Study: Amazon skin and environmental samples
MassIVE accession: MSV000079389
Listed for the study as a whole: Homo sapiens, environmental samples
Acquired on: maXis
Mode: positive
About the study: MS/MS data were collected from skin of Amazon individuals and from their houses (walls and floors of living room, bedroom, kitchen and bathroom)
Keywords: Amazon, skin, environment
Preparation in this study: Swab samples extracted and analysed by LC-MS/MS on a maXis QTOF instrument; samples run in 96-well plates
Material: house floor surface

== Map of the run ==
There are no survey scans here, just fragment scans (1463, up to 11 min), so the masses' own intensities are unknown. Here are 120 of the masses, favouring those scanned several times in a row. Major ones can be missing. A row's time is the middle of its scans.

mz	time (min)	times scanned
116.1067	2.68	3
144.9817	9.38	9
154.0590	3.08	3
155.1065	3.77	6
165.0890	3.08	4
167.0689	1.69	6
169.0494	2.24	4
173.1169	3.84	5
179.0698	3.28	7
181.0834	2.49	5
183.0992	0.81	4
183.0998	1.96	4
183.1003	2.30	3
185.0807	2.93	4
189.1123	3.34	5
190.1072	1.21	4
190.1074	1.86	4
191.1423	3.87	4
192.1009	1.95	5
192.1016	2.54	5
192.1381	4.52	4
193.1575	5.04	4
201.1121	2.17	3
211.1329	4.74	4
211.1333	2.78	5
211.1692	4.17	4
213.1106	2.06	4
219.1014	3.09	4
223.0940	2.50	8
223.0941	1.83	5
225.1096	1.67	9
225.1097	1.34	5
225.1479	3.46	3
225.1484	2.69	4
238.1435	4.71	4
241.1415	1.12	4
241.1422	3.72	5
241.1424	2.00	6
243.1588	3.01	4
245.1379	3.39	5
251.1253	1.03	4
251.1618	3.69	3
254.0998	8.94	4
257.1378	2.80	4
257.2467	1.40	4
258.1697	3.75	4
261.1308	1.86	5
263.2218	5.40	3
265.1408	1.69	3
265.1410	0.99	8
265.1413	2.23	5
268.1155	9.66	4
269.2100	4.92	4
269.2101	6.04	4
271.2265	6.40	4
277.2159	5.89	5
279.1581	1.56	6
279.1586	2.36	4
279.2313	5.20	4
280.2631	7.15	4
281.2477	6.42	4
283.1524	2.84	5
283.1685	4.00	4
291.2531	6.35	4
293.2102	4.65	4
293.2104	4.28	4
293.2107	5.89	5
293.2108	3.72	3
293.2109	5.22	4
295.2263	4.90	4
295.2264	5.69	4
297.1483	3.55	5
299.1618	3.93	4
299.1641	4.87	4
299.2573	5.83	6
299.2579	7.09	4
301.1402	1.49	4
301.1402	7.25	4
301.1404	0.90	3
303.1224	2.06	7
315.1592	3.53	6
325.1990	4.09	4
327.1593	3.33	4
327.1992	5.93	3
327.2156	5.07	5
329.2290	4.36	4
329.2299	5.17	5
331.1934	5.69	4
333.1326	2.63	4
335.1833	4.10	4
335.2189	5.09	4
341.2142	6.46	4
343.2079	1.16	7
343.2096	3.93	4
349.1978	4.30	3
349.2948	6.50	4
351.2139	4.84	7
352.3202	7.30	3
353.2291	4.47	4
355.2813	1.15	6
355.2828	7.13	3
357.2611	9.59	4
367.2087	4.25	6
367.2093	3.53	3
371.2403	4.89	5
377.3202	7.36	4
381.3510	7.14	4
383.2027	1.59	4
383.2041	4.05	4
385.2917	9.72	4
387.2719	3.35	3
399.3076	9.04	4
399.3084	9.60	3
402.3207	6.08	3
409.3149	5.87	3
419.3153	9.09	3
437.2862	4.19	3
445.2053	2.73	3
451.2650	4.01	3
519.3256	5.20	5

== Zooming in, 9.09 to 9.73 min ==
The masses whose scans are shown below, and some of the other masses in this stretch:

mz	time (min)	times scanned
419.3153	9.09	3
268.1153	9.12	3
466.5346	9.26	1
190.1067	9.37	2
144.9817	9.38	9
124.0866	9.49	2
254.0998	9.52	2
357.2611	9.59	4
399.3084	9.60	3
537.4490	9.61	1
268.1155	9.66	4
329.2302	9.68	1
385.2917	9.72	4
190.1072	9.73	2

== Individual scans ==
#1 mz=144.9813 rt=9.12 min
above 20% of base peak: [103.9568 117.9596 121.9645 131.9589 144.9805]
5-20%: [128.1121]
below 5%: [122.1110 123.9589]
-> Likely iron adduct ion: FeC3H7NO2+. Confidence 0.95.

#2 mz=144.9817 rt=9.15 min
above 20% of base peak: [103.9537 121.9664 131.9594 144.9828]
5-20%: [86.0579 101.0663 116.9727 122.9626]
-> Likely iron adduct ion: FeC3H7NO2+. Confidence 0.95.

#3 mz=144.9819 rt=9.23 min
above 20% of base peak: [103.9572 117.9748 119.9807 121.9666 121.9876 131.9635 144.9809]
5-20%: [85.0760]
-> Likely iron adduct ion: FeC3H7NO2+. Confidence 0.95.

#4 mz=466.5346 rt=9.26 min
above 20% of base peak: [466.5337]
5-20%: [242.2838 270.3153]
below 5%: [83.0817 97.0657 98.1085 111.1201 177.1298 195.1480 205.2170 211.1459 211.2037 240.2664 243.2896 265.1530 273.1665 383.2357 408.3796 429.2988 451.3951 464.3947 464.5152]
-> Ion formula probably C32H68N+.

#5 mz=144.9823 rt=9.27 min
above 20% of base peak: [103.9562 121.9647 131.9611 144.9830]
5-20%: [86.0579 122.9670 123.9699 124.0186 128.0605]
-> Likely iron adduct ion: FeC3H7NO2+. Confidence 0.95.

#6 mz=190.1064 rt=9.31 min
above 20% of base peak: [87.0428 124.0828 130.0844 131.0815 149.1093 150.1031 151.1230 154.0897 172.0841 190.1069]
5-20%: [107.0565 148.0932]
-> Composition C8H16NO4+; not identified further. This scan alone may not settle the call. Much of the strong signal is not assigned to this ion.

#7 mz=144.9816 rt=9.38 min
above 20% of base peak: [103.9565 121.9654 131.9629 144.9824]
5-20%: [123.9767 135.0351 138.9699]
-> Reads as inorganic or metal-containing ion. Confidence 0.80.

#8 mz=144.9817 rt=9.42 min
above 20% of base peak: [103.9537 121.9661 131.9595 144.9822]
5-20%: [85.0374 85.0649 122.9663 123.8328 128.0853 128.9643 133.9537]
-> Reads as inorganic or metal-containing ion. Confidence 0.80.

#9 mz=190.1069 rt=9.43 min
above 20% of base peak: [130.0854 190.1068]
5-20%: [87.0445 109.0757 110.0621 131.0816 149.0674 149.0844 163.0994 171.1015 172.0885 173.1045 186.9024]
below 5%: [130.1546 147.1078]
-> Composition C8H16NO4+; not identified further. This scan alone may not settle the call.

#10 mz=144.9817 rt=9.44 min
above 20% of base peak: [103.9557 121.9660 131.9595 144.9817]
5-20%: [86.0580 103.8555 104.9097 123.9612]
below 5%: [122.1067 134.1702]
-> Likely iron adduct ion: FeC3H7NO2+. Confidence 0.95.

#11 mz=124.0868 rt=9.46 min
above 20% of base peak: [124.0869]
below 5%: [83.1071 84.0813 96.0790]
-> Likely formula C6H9N3 ([M+H]+, ion C6H10N3+). Confidence 0.90.
Structure candidates for C6H9N3 [M+H]+, most likely first: 0.24 3,7-dimethyl-4H-1,2,5-triazepine, CC1=NN=C(C)CN=C1; 0.07 3a,4,7,7a-tetrahydro-3H-pyrazolo[3,4-c]pyridine, C1=NCC2N=NCC2C1; 0.03 1-azidohex-3-yne, CCC#CCCN=[N+]=[N-]; 0.66 not listed
Peaks: 124.0869 = C6H10N3+ (precursor); 84.0813 = C5H10N+ (CN2 lost)

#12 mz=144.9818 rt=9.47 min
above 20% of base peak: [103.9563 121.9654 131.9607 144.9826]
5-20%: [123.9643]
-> Reads as inorganic or metal-containing ion. Confidence 0.80.

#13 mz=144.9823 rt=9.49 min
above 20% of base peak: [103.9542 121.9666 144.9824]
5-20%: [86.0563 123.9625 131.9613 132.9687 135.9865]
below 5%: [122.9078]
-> Reads as inorganic or metal-containing ion. Confidence 0.80.

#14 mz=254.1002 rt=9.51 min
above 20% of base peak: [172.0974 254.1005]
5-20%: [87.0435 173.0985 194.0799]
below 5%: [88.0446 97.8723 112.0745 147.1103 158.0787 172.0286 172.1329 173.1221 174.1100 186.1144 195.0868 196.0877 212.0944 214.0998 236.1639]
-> Likely formula C10H17NO5 ([M+Na]+, ion C10H17NNaO5+). Another ion of the same compound would help confirm this. Confidence 0.74.
Peaks: 254.1005 = C10H17NNaO5+ (precursor); 194.0799 = C8H13NNaO3+ (C2H4O2 lost); 172.0974 = C8H14NO3+ (C2H3NaO2 lost); 87.0435 = C4H7O2+ (C6H10NNaO3 lost)

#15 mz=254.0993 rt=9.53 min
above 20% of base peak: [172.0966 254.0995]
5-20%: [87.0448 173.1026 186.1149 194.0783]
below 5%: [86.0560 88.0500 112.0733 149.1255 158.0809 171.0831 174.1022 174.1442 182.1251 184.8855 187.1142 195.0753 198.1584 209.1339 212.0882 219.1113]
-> [M+Na]+ of C10H17NO5; best candidate, uncertain: 2-[acetyl(2-acetyloxyethyl)amino]ethyl acetate, CC(=O)OCCN(CCOC(C)=O)C(C)=O. This scan alone may not settle the call. Confidence 0.51.
Structure candidates for C10H17NO5 [M+Na]+, most likely first: 0.51 2-[acetyl(2-acetyloxyethyl)amino]ethyl acetate, CC(=O)OCCN(CCOC(C)=O)C(C)=O; 0.49 not listed
Peaks: 254.0995 = C10H17NNaO5+ (precursor); 212.0882 = C8H15NNaO4+ (C2H2O lost); 194.0783 = C8H13NNaO3+ (C2H4O2 lost); 172.0966 = C8H14NO3+ (C2H3NaO2 lost); 158.0809 = C7H12NO3+ (C3H5NaO2 lost); 112.0733 = C4H11NNaO+ (C6H6O4 lost); 87.0448 = C4H7O2+ (C6H10NNaO3 lost)

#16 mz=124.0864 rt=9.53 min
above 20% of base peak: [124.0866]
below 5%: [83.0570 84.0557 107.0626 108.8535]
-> Composition C6H10N3+; not identified further. This scan alone may not settle the call.

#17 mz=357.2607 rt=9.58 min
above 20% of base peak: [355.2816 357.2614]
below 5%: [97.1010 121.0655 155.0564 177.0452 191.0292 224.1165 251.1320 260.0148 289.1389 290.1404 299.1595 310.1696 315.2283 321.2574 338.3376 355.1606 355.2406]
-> Fragments with one fitting formula: 121.0655 C8H9O+, 97.1010 C7H13+.

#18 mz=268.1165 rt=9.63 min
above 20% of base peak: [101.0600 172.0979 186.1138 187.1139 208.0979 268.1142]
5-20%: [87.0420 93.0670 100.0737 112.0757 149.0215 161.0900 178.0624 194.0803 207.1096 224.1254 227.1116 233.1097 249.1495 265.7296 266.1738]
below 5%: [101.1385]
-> Likely formula C11H19NO5 ([M+Na]+, ion C11H19NNaO5+).

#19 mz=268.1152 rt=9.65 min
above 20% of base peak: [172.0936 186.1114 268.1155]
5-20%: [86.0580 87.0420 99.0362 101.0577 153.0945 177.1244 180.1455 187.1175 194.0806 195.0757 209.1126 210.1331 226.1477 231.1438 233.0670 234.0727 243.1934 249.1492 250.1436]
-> Ion formula probably C11H19NNaO5+. This scan alone may not settle the call.

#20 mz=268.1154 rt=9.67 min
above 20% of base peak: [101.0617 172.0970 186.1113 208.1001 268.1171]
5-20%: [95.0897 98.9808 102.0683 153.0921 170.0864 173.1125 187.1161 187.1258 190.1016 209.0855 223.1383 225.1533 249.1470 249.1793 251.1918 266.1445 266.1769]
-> Ion formula probably C11H19NNaO5+. This scan alone may not settle the call.

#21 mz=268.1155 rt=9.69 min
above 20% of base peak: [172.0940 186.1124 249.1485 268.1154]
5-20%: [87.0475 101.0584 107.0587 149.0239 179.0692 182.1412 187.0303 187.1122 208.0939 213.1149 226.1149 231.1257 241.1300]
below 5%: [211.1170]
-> Likely formula C11H19NO5 ([M+Na]+, ion C11H19NNaO5+). This scan alone may not settle the call. Confidence 0.72.
Structure candidates for C11H19NO5 [M+Na]+, most likely first: 0.08 CC(=O)OCCCN(CCOC(C)=O)C(C)=O (in silico); 0.05 CC(=O)OCCN1CCC(O)C1COC(C)=O; 0.87 not listed
Peaks: 268.1154 = C11H19NNaO5+ (precursor); 208.0939 = C9H15NNaO3+ (C2H4O2 lost); 186.1124 = C9H16NO3+ (C2H3NaO2 lost); 179.0692 = C10H11O3+; 172.0940 = C6H15NNaO3+ (C5H4O2 lost); 149.0239 = C8H5O3+

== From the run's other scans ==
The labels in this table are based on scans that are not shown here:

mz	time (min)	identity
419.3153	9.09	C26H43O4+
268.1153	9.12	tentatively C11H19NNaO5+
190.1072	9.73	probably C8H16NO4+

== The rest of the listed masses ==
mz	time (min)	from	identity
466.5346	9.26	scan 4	tentatively C32H68N+
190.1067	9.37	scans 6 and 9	probably C8H16NO4+ (the spectrum may be mixed)
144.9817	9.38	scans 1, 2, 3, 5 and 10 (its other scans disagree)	probably an iron adduct ion
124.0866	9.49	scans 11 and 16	probably C6H9N3 [M+H]+
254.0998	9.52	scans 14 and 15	tentatively 2-[acetyl(2-acetyloxyethyl)amino]ethyl acetate, C10H17NO5 [M+Na]+, usually a lab contaminant
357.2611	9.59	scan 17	unassigned
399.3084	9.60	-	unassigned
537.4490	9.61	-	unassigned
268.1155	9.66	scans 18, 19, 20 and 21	probably C11H19NO5 [M+Na]+
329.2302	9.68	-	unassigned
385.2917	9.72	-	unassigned